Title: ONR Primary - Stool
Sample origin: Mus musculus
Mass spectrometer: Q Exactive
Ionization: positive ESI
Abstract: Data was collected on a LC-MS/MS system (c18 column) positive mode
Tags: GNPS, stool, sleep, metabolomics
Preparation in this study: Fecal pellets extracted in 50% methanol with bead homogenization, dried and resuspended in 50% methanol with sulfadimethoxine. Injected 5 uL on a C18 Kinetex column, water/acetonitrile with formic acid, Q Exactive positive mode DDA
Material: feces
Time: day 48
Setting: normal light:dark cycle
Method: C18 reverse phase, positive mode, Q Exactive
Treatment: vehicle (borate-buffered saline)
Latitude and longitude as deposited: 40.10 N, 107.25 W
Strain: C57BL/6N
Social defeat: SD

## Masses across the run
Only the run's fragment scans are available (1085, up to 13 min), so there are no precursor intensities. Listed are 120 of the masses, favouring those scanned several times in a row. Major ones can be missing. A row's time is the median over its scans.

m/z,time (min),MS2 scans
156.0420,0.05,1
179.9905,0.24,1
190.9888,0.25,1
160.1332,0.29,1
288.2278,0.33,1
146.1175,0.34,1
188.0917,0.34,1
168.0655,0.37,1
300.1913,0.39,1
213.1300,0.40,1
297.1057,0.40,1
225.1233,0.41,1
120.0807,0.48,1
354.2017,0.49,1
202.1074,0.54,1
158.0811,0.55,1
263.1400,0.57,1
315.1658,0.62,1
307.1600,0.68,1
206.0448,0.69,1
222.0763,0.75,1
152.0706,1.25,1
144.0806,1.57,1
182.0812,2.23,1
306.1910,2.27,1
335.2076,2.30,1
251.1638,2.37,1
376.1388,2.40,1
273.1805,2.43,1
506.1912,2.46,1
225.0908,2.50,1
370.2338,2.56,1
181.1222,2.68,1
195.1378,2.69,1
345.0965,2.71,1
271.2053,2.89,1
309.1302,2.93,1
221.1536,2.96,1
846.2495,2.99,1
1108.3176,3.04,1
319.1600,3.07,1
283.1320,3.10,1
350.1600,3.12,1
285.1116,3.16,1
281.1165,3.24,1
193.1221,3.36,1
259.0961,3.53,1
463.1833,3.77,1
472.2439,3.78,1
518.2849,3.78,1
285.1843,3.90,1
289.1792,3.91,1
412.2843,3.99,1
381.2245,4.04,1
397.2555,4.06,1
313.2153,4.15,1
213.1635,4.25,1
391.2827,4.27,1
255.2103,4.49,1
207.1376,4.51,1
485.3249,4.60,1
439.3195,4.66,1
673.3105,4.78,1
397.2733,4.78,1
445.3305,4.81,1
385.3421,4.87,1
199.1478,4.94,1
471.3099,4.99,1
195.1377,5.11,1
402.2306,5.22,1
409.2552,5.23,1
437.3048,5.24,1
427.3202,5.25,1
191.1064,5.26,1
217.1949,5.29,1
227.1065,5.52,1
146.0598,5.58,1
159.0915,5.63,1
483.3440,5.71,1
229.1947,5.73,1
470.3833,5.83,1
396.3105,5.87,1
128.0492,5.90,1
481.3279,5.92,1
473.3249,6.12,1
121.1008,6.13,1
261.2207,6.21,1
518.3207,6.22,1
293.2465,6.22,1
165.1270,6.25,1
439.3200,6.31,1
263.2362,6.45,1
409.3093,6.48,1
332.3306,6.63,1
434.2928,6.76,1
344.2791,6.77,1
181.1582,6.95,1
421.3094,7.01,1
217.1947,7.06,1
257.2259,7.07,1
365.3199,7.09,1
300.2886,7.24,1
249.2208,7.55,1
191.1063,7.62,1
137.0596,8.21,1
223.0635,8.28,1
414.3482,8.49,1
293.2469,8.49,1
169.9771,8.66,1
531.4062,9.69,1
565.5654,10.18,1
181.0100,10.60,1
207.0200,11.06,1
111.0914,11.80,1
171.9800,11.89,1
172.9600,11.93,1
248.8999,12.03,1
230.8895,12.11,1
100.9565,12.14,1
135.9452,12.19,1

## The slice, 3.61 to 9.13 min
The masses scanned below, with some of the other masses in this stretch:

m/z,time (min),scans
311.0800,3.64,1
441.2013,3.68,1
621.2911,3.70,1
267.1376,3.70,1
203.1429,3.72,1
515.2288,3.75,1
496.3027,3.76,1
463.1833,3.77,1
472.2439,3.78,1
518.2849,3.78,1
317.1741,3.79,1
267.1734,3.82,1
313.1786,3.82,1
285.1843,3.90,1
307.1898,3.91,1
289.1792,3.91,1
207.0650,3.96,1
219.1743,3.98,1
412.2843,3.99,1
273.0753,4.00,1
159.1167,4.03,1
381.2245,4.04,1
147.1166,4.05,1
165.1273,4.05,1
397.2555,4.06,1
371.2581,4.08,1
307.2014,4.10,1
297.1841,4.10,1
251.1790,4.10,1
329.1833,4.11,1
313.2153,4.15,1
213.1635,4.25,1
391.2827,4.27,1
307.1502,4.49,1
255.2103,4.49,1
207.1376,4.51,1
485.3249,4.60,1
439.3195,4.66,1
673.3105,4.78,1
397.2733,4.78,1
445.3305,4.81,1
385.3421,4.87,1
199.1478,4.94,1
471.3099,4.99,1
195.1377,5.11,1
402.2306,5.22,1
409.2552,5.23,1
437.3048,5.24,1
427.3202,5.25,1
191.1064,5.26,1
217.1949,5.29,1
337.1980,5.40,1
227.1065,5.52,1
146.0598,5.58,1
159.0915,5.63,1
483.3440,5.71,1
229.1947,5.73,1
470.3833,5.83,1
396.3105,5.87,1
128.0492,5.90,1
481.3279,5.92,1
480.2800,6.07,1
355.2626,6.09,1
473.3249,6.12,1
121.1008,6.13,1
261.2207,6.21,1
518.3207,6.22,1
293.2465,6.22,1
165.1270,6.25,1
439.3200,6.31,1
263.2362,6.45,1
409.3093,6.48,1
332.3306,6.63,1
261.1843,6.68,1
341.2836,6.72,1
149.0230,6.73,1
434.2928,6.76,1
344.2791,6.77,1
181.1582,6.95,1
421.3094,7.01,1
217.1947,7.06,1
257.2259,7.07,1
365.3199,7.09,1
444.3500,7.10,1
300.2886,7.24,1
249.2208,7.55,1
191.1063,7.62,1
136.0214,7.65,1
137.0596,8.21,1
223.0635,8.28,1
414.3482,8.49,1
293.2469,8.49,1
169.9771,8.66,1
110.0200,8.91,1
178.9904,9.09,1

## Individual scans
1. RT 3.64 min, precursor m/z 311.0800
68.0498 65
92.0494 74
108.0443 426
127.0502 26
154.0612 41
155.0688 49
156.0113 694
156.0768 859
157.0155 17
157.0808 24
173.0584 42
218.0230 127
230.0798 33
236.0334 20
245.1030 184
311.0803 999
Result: C12H14N4O4S, seen as [M+H]+. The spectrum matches Sulfadimethoxine, COc1cc(NS(=O)(=O)c2ccc(N)cc2)nc(OC)n1 (MSI level 2). The isomer Sulfadoxine (COc1ncnc(NS(=O)(=O)c2ccc(N)cc2)c1OC) fits about as well.
Annotated peaks:
  92.0494: C6H6N+
  108.0443: C6H6NO+
  127.0502: C5H7N2O2+
  154.0612: C6H8N3O2+
  156.0113: C6H6NO2S+
  156.0768: C6H10N3O2+
  218.0230: C6H8N3O4S+ loss of C6H7N
  245.1030: C12H13N4O2+ loss of H2O2S
  311.0803: precursor

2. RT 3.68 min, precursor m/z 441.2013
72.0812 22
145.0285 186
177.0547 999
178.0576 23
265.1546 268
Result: Formula C24H28N2O6, ion [M+H]+. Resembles Diferuloyl putrescine (COc1cc(C=CC(=O)NCCCCNC(=O)C=Cc2ccc(O)c(OC)c2)ccc1O) but not peak for peak; possibly an isomer.
Annotated peaks:
  145.0285: C9H5O2+
  177.0547: C10H9O3+
  265.1546: C14H21N2O3+

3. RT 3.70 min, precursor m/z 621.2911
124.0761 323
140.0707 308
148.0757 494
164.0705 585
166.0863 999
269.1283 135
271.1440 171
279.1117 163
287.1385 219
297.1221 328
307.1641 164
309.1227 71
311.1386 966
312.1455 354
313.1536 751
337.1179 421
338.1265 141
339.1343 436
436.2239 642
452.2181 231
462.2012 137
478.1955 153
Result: Likely formula C33H40N4O8 ([M+H]+, ion C33H41N4O8+). Estimated probability 0.96. Class: Tetrapyrroles and derivatives.
Annotated peaks:
  124.0761: C7H10NO+
  140.0707: C7H10NO2+
  148.0757: C9H10NO+
  164.0705: C9H10NO2+
  166.0863: C9H12NO2+
  269.1283: C16H17N2O2+
  271.1440: C16H19N2O2+
  279.1117: C17H15N2O2+
  287.1385: C16H19N2O3+
  297.1221: C17H17N2O3+
  307.1641: C16H23N2O4+
  309.1227: C18H17N2O3+
  311.1386: C18H19N2O3+
  312.1455: C15H22NO6+
  313.1536: C18H21N2O3+
  337.1179: C19H17N2O4+
  338.1265: C19H18N2O4+•
  339.1343: C19H19N2O4+
  436.2239: C25H30N3O4+
  452.2181: C25H30N3O5+
  462.2012: C26H28N3O5+
  478.1955: C26H28N3O6+

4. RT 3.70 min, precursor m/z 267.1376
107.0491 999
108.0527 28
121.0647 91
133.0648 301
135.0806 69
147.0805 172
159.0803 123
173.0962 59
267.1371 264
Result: The ion is C18H19O2+. Estimated probability 1.00.
Annotated peaks:
  107.0491: C7H7O+
  121.0647: C8H9O+
  133.0648: C9H9O+
  135.0806: C9H11O+
  147.0805: C10H11O+
  159.0803: C11H11O+
  173.0962: C12H13O+ loss of C6H6O
  267.1371: precursor

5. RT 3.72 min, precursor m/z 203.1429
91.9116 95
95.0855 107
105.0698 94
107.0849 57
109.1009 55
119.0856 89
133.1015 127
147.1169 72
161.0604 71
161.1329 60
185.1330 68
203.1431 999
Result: The ion is C14H19O+. Estimated probability 0.98.
Annotated peaks:
  95.0855: C7H11+
  105.0698: C8H9+ loss of C6H10O
  107.0849: C8H11+ loss of C6H8O
  109.1009: C8H13+ loss of C6H6O
  119.0856: C9H11+ loss of C5H8O
  133.1015: C10H13+ loss of C4H6O
  147.1169: C11H15+ loss of C3H4O
  161.1329: C12H17+ loss of C2H2O
  185.1330: C14H17+ loss of H2O
  203.1431: precursor

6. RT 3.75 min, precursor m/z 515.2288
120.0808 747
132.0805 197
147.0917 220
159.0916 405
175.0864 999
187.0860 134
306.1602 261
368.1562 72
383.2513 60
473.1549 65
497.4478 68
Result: Likely NC(Cc1ccccc1)C(=O)NC(Cc1c[nH]c2ccccc12)C(=O)NC(Cc1ccc(O)cc1)C(=O)O or a close isomer (C29H30N4O5, [M+H]+). Estimated probability 0.75.
Annotated peaks:
  120.0808: C8H10N+
  132.0805: C9H10N+
  147.0917: C9H11N2+
  159.0916: C10H11N2+
  175.0864: C10H11N2O+
  187.0860: C11H11N2O+
  306.1602: C19H20N3O+

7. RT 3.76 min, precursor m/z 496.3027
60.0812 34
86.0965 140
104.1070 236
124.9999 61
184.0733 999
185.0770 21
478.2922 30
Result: Lipid PC 15:0 (C23H46NO8P, [M+H]+); chains and positions are not fixed. Estimated probability 0.95.
Annotated peaks:
  86.0965: C5H12N+
  104.1070: C5H14NO+
  124.9999: C2H6O4P+
  184.0733: C5H15NO4P+

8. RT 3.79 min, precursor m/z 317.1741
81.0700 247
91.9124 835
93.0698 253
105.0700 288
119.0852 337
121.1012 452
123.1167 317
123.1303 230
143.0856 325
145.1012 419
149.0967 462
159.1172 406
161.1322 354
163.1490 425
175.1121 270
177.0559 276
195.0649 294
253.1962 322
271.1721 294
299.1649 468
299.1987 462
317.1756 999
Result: Tentative composition C19H25O4+. Estimated probability 0.81.
Annotated peaks:
  81.0700: C6H9+
  93.0698: C7H9+
  105.0700: C8H9+
  119.0852: C9H11+
  121.1012: C9H13+
  123.1167: C9H15+
  143.0856: C11H11+
  145.1012: C11H13+
  149.0967: C10H13O+
  159.1172: C12H15+
  161.1322: C12H17+
  163.1490: C12H19+
  175.1121: C12H15O+
  195.0649: C10H11O4+
  299.1649: C19H23O3+ loss of H2O
  317.1756: precursor

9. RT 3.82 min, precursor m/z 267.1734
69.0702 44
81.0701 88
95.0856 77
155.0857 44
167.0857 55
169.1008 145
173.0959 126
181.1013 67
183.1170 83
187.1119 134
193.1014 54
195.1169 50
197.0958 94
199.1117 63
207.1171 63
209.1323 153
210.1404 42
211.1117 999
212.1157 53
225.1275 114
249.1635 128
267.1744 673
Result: The ion is C19H23O+. Estimated probability 0.99.
Annotated peaks:
  69.0702: C5H9+
  81.0701: C6H9+
  95.0856: C7H11+
  155.0857: C12H11+
  167.0857: C13H11+
  169.1008: C13H13+ loss of C6H10O
  173.0959: C12H13O+ loss of C7H10
  181.1013: C14H13+ loss of C5H10O
  183.1170: C14H15+ loss of C5H8O
  187.1119: C13H15O+ loss of C6H8
  193.1014: C15H13+ loss of C4H10O
  195.1169: C15H15+ loss of C4H8O
  197.0958: C14H13O+ loss of C5H10
  199.1117: C14H15O+ loss of C5H8
  207.1171: C16H15+ loss of C3H8O
  209.1323: C16H17+ loss of C3H6O
  211.1117: C15H15O+ loss of C4H8
  225.1275: C16H17O+ loss of C3H6
  249.1635: C19H21+ loss of H2O
  267.1744: precursor

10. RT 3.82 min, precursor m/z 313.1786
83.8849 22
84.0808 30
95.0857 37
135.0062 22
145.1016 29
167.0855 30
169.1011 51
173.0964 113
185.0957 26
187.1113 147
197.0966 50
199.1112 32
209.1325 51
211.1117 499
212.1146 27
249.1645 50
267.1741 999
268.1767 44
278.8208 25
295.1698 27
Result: The ion is C20H25O3+. Estimated probability 1.00.
Annotated peaks:
  169.1011: C13H13+
  173.0964: C12H13O+
  187.1113: C13H15O+
  197.0966: C14H13O+
  209.1325: C16H17+
  211.1117: C15H15O+
  249.1645: C19H21+ loss of CH2O2 + H2O
  267.1741: C19H23O+ loss of CH2O2

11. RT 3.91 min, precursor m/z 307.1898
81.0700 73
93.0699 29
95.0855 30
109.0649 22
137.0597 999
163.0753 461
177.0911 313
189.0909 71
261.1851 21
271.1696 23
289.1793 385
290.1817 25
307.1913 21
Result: The ion is C18H27O4+. Estimated probability 0.99.
Annotated peaks:
  81.0700: C6H9+
  137.0597: C8H9O2+
  163.0753: C10H11O2+
  177.0911: C11H13O2+
  189.0909: C12H13O2+
  289.1793: C18H25O3+ loss of H2O
  307.1913: precursor

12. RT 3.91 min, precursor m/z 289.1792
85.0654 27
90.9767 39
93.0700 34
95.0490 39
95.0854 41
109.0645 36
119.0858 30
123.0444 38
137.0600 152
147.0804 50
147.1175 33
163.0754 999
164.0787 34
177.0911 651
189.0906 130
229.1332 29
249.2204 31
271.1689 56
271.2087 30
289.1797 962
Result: The ion is C18H25O3+. Estimated probability 1.00. Class: Prenol lipids.
Annotated peaks:
  95.0854: C7H11+
  137.0600: C8H9O2+
  147.0804: C10H11O+
  163.0754: C10H11O2+
  177.0911: C11H13O2+
  189.0906: C12H13O2+
  271.1689: C18H23O2+ loss of H2O
  289.1797: precursor

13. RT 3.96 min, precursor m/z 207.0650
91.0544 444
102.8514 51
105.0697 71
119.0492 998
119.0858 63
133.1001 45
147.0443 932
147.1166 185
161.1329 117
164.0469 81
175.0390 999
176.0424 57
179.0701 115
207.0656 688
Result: Neutral formula C11H12O5 ([M+H-H2O]+); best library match Sinapic acid, SMILES COc1cc(C=CC(=O)O)cc(OC)c1O. Class: Phenylpropanoids and polyketides > Cinnamic acids and derivatives.
Annotated peaks:
  91.0544: C7H7+ benzyl/tropylium
  119.0492: C8H7O+ loss of C3H4O3
  147.0443: C9H7O2+ coumaroyl acylium
  175.0390: C10H7O3+ loss of CH4O
  179.0701: C10H11O3+ loss of CO
  207.0656: precursor

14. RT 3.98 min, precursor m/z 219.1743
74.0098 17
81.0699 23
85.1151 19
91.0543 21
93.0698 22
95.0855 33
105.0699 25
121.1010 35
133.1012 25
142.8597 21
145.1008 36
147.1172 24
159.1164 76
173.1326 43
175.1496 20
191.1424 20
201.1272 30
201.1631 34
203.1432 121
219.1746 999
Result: The ion is C15H23O+. Estimated probability 1.00.
Annotated peaks:
  81.0699: C6H9+
  91.0543: C7H7+
  93.0698: C7H9+
  95.0855: C7H11+
  105.0699: C8H9+
  121.1010: C9H13+ loss of C6H10O
  133.1012: C10H13+ loss of C5H10O
  145.1008: C11H13+ loss of C4H10O
  147.1172: C11H15+ loss of C4H8O
  159.1164: C12H15+ loss of C3H8O
  173.1326: C13H17+ loss of C2H6O
  191.1424: C13H19O+ loss of C2H4
  201.1631: C15H21+ loss of H2O
  203.1432: C14H19O+ loss of CH4
  219.1746: precursor

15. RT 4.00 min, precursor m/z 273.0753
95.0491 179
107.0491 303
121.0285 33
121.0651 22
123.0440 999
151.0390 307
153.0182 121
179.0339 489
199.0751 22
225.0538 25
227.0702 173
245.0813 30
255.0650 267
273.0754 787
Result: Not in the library, but it fragments like Dihydrodaidzein (O=C1c2ccc(O)cc2OCC1c1ccc(O)cc1) offset by +15.9949 = +O. That gives C15H12O5 ([M+H]+). Suggests an extra oxygen (hydroxylated or oxidized form). The scaffold is a hypothesis.
Annotated peaks:
  95.0491: C6H7O+
  107.0491: C7H7O+
  121.0285: C7H5O2+
  121.0651: C8H9O+
  123.0440: C7H7O2+
  151.0390: C8H7O3+
  153.0182: C7H5O4+
  179.0339: C9H7O4+ loss of C6H6O
  199.0751: C13H11O2+ loss of C2H2O3
  227.0702: C14H11O3+ loss of CH2O2
  245.0813: C14H13O4+ loss of CO
  255.0650: C15H11O4+ loss of H2O
  273.0754: precursor

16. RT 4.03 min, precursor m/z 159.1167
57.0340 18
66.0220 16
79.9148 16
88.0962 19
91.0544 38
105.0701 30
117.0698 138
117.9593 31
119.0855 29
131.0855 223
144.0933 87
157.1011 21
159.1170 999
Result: The ion is C12H15+. Estimated probability 1.00.
Annotated peaks:
  91.0544: C7H7+ loss of C5H8
  105.0701: C8H9+ loss of C4H6
  117.0698: C9H9+ loss of C3H6
  119.0855: C9H11+ loss of C3H4
  131.0855: C10H11+ loss of C2H4
  144.0933: C11H12+•
  159.1170: precursor

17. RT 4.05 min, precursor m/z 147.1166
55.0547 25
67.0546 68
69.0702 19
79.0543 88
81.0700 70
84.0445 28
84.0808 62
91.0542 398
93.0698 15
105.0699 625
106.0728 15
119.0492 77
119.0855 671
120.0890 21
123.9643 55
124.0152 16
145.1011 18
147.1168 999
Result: The ion is C11H15+. Estimated probability 1.00.
Annotated peaks:
  67.0546: C5H7+ loss of C6H8
  79.0543: C6H7+ loss of C5H8
  81.0700: C6H9+ loss of C5H6
  91.0542: C7H7+ loss of C4H8
  105.0699: C8H9+ loss of C3H6
  119.0855: C9H11+ loss of C2H4
  147.1168: precursor

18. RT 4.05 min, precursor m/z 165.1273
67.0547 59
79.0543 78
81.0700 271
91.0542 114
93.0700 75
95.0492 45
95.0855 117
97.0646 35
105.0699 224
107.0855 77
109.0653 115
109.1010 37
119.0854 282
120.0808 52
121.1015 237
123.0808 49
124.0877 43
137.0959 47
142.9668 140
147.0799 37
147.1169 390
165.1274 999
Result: Precursor ion composition C11H17O+; no structure assigned.
Annotated peaks:
  67.0547: C5H7+ loss of C6H10O
  79.0543: C6H7+ loss of C5H10O
  81.0700: C6H9+ loss of C5H8O
  91.0542: C7H7+ loss of C4H10O
  93.0700: C7H9+ loss of C4H8O
  95.0492: C6H7O+ loss of C5H10
  95.0855: C7H11+ loss of C4H6O
  97.0646: C6H9O+ loss of C5H8
  105.0699: C8H9+ loss of C3H8O
  107.0855: C8H11+ loss of C3H6O
  109.0653: C7H9O+ loss of C4H8
  109.1010: C8H13+ loss of C3H4O
  119.0854: C9H11+ loss of C2H6O
  121.1015: C9H13+ loss of C2H4O
  123.0808: C8H11O+ loss of C3H6
  137.0959: C9H13O+ loss of C2H4
  147.1169: C11H15+ loss of H2O
  165.1274: precursor

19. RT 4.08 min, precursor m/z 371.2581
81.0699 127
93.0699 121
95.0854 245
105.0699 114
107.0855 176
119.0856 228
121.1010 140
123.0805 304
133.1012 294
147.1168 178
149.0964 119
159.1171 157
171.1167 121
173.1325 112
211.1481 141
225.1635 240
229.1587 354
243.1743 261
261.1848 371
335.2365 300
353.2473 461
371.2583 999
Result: The ion is C24H35O3+. Estimated probability 1.00. Class: Steroids and steroid derivatives.
Annotated peaks:
  81.0699: C6H9+
  93.0699: C7H9+
  95.0854: C7H11+
  105.0699: C8H9+
  107.0855: C8H11+
  119.0856: C9H11+
  121.1010: C9H13+
  123.0805: C8H11O+
  133.1012: C10H13+
  147.1168: C11H15+
  149.0964: C10H13O+
  159.1171: C12H15+
  171.1167: C13H15+
  173.1325: C13H17+
  211.1481: C16H19+
  225.1635: C17H21+
  229.1587: C16H21O+
  243.1743: C17H23O+
  261.1848: C17H25O2+
  335.2365: C24H31O+ loss of 2 H2O
  353.2473: C24H33O2+ loss of H2O
  371.2583: precursor
Chance of each structure for C24H38O5 [M+H-2H2O]+:
  3-Dehydrocholic acid, CC(CCC(=O)O)C1CCC2C3C(O)CC4CC(=O)CCC4(C)C3CC(O)C12C 0.08
  CC(CCC(=O)O)C1CCC2C3CCC4CC(O)CC(=O)C4(C)C3CC(O)C12C 0.07
  none of these 0.85

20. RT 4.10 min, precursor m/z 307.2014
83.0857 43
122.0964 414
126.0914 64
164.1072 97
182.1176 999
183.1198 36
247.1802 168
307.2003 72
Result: Tentative composition C17H27N2O3+. Estimated probability 0.51.
Annotated peaks:
  83.0857: C6H11+
  122.0964: C8H12N+
  126.0914: C7H12NO+
  164.1072: C10H14NO+
  182.1176: C10H16NO2+
  247.1802: C15H23N2O+ loss of C2H4O2
  307.2003: precursor

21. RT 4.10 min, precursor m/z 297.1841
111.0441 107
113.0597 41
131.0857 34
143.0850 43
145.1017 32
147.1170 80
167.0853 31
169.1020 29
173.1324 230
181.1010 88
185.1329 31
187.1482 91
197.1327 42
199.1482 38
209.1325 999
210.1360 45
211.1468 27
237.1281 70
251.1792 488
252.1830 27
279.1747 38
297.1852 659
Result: The ion is C20H25O2+. Estimated probability 1.00.
Annotated peaks:
  111.0441: C6H7O2+
  113.0597: C6H9O2+
  143.0850: C11H11+
  147.1170: C11H15+
  173.1324: C13H17+
  181.1010: C14H13+
  187.1482: C14H19+
  197.1327: C15H17+
  209.1325: C16H17+ loss of C4H8O2
  237.1281: C17H17O+ loss of C3H8O
  251.1792: C19H23+ loss of CH2O2
  297.1852: precursor

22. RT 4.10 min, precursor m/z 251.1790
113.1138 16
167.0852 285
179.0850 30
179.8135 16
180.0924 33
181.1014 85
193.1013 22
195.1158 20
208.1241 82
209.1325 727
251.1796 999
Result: The ion is C19H23+. Estimated probability 1.00.
Annotated peaks:
  167.0852: C13H11+ loss of C6H12
  179.0850: C14H11+ loss of C5H12
  181.1014: C14H13+ loss of C5H10
  208.1241: C16H16+•
  209.1325: C16H17+ loss of C3H6
  251.1796: precursor

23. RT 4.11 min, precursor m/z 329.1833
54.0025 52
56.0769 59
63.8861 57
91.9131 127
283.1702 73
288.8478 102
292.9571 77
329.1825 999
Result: Tentative composition C17H26N2NaO3+. This ion alone may not settle the call.

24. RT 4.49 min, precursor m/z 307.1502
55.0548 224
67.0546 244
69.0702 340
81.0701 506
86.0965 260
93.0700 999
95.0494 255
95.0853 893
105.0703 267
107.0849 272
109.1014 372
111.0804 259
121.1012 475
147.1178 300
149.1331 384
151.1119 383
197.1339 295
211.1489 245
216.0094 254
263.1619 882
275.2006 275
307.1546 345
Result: Ranked ion formulas (unconfirmed): C13H27N2O2S2+, score 0.17. Losses from the precursor: CO2 to 263.1619. Low-mass fragments fit 151.1119 C10H15O+, 149.1331 C11H17+, 121.1012 C9H13+, 111.0804 C7H11O+, 109.1014 C8H13+, 107.0849 C8H11+, 105.0703 C8H9+, 95.0853 C7H11+, 95.0494 C6H7O+, 93.0700 C7H9+, 86.0965 C5H12N+, 81.0701 C6H9+, 69.0702 C5H9+, 67.0546 C5H7+, 55.0548 C4H7+.

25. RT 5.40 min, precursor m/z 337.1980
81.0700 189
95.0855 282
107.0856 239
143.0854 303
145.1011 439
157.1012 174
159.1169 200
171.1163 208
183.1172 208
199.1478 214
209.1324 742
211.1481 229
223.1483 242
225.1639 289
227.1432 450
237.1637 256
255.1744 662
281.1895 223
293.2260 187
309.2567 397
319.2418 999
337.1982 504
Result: Low-mass fragments fit 171.1163 C13H15+, 159.1169 C12H15+, 157.1012 C12H13+, 145.1011 C11H13+, 143.0854 C11H11+, 107.0856 C8H11+, 95.0855 C7H11+, 81.0700 C6H9+.

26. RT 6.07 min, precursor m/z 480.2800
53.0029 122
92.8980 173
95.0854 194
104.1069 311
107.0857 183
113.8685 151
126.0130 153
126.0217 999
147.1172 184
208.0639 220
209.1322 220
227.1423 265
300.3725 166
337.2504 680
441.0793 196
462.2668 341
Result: Low-mass fragments fit 147.1172 C11H15+, 107.0857 C8H11+, 104.1069 C5H14NO+, 95.0854 C7H11+.

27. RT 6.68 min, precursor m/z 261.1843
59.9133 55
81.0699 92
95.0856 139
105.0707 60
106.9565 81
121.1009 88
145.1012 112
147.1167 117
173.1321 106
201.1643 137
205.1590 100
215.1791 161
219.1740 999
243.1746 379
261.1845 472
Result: The ion is C17H25O2+. Estimated probability 1.00.
Annotated peaks:
  81.0699: C6H9+
  95.0856: C7H11+
  105.0707: C8H9+
  121.1009: C9H13+
  145.1012: C11H13+
  147.1167: C11H15+
  173.1321: C13H17+ loss of C4H8O2
  201.1643: C15H21+ loss of C2H4O2
  205.1590: C14H21O+ loss of C3H4O
  215.1791: C16H23+ loss of CH2O2
  219.1740: C15H23O+ loss of C2H2O
  243.1746: C17H23O+ loss of H2O
  261.1845: precursor

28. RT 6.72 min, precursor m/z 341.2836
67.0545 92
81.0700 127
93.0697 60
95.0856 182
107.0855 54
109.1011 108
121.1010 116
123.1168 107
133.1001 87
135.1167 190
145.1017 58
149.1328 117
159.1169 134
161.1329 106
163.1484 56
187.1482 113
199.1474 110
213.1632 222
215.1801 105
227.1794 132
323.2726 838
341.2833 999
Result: The ion is C24H37O+. Estimated probability 1.00. Class: Steroids and steroid derivatives.
Annotated peaks:
  67.0545: C5H7+
  81.0700: C6H9+
  93.0697: C7H9+
  95.0856: C7H11+
  107.0855: C8H11+
  109.1011: C8H13+
  121.1010: C9H13+
  123.1168: C9H15+
  135.1167: C10H15+
  145.1017: C11H13+
  149.1328: C11H17+
  159.1169: C12H15+
  161.1329: C12H17+
  163.1484: C12H19+
  187.1482: C14H19+
  199.1474: C15H19+
  213.1632: C16H21+
  215.1801: C16H23+
  227.1794: C17H23+
  323.2726: C24H35+ loss of H2O
  341.2833: precursor
Chance of each structure:
  CC(CCC=O)C1CCC2C3CCC4CC(O)CCC4(C)C3=CCC12C as [M+H-H2O]+ 0.04
  CC(=O)CCCC1CCC2C3CC=C4CC(O)CCC4(C)C3CCC12C as [M+H-H2O]+ 0.03
  Lithocholic acid, CC(CCC(=O)O)C1CCC2C3CCC4CC(O)CCC4(C)C3CCC12C as [M+H-2H2O]+ 0.03
  none of these 0.90

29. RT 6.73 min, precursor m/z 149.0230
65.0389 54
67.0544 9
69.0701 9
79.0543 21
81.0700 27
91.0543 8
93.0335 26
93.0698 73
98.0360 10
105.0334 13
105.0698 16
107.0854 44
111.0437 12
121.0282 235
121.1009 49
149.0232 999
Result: The ion is C8H5O3+. Estimated probability 1.00.
Annotated peaks:
  65.0389: C5H5+ loss of C3O3
  93.0335: C6H5O+ loss of C2O2
  105.0334: C7H5O+ loss of CO2
  121.0282: C7H5O2+ loss of CO
  149.0232: precursor

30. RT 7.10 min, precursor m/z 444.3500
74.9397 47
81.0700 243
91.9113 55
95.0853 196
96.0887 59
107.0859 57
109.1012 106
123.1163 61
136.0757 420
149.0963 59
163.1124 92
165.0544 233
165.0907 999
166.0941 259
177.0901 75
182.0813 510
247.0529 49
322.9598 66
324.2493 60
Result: Ranked ion formulas (unconfirmed): C25H50NO3S+, score 0.76. If right, neutral C25H49NO3S, [M+H]+. If C25H50NO3S+: peaks explained: 177.0901 C11H13O2+, 165.0907 C10H13O2+, 163.1124 C11H15O+, 149.0963 C10H13O+, 136.0757 C8H10NO+, 123.1163 C9H15+, 109.1012 C8H13+, 107.0859 C8H11+, 95.0853 C7H11+, 81.0700 C6H9+.

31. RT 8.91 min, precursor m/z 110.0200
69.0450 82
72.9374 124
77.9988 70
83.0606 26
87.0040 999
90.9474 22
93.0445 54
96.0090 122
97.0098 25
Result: Unknown.

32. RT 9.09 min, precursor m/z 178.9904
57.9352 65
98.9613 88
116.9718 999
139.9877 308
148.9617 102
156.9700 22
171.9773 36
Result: Likely inorganic or metal-containing ion. Estimated probability 0.80.

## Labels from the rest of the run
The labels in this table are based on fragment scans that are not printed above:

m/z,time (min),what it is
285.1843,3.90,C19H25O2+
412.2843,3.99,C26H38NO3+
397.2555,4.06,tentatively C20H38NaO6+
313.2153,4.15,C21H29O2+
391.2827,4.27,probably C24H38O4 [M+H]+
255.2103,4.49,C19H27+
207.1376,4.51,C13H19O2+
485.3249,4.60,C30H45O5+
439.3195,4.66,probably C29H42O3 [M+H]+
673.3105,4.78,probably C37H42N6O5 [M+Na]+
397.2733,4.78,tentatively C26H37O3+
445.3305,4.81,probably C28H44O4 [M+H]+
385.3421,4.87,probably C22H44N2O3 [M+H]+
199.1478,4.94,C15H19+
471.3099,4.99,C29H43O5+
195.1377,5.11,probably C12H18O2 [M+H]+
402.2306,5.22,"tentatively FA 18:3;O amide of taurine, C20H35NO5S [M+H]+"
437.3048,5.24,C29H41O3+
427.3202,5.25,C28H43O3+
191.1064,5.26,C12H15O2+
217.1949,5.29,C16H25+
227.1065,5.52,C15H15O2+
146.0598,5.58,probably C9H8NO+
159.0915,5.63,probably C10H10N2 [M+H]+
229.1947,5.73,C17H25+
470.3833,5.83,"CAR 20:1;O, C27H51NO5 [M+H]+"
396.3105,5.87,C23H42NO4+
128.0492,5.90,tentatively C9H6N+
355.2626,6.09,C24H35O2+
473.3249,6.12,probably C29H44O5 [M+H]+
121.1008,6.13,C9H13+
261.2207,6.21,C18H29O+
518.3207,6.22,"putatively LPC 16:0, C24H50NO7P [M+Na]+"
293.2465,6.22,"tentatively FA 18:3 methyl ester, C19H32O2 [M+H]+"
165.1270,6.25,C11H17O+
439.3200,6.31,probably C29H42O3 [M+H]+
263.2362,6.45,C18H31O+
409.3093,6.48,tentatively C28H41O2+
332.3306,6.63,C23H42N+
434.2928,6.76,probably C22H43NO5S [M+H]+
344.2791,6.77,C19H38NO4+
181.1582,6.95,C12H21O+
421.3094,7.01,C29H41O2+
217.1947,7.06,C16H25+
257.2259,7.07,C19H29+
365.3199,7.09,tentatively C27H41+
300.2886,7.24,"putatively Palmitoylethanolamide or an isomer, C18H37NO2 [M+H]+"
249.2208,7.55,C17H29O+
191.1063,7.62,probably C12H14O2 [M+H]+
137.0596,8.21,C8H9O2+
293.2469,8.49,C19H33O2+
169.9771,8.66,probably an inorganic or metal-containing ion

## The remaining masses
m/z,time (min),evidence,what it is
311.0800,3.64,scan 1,"putatively Sulfadimethoxine or an isomer, C12H14N4O4S [M+H]+, often an added standard"
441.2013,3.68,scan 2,"tentatively Diferuloyl putrescine or an isomer, C24H28N2O6 [M+H]+"
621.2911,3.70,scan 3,probably C33H40N4O8 [M+H]+
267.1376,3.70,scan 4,C18H19O2+
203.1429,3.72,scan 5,C14H19O+
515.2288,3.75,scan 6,"likely NC(Cc1ccccc1)C(=O)NC(Cc1c[nH]c2ccccc12)C(=O)NC(Cc1ccc(O)cc1)C(=O)O or an isomer, C29H30N4O5 [M+H]+"
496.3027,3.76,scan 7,"PC 15:0, C23H46NO8P [M+H]+"
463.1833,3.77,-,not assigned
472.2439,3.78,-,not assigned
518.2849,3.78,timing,probably [M+Na]+ of the molecule that gives 496.3027 (PC 15:0)
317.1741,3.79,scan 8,tentatively C19H25O4+
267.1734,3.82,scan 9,C19H23O+
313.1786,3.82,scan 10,C20H25O3+
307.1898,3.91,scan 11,C18H27O4+
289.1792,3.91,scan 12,C18H25O3+
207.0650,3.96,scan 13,"putatively Sinapic acid, C11H12O5 [M+H-H2O]+"
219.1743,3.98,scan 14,C15H23O+
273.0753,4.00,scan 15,probably C15H12O5 [M+H]+
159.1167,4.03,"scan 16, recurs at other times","C12H15+ (perhaps background, or a peak's tail)"
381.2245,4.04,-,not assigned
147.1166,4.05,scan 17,C11H15+
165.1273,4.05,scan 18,C11H17O+
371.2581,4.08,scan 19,C24H35O3+
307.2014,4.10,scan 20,tentatively C17H27N2O3+
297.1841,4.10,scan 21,C20H25O2+
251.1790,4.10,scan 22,C19H23+
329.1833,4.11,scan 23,tentatively C17H26N2NaO3+
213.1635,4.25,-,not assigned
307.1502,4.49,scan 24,not assigned
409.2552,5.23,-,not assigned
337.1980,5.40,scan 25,not assigned
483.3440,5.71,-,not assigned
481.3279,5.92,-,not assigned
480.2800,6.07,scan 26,not assigned
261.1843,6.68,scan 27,C17H25O2+
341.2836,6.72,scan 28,C24H37O+
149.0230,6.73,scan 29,C8H5O3+
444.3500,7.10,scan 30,not assigned
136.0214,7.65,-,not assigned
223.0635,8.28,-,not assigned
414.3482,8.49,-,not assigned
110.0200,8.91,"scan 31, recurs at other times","not assigned (perhaps background, or a peak's tail)"
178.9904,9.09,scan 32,probably an inorganic or metal-containing ion

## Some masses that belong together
- At 3.76 min, 2 masses probably come from one molecule, PC 15:0 (C23H46NO8P): 496.3027 [M+H]+ and 518.2849 [M+Na]+.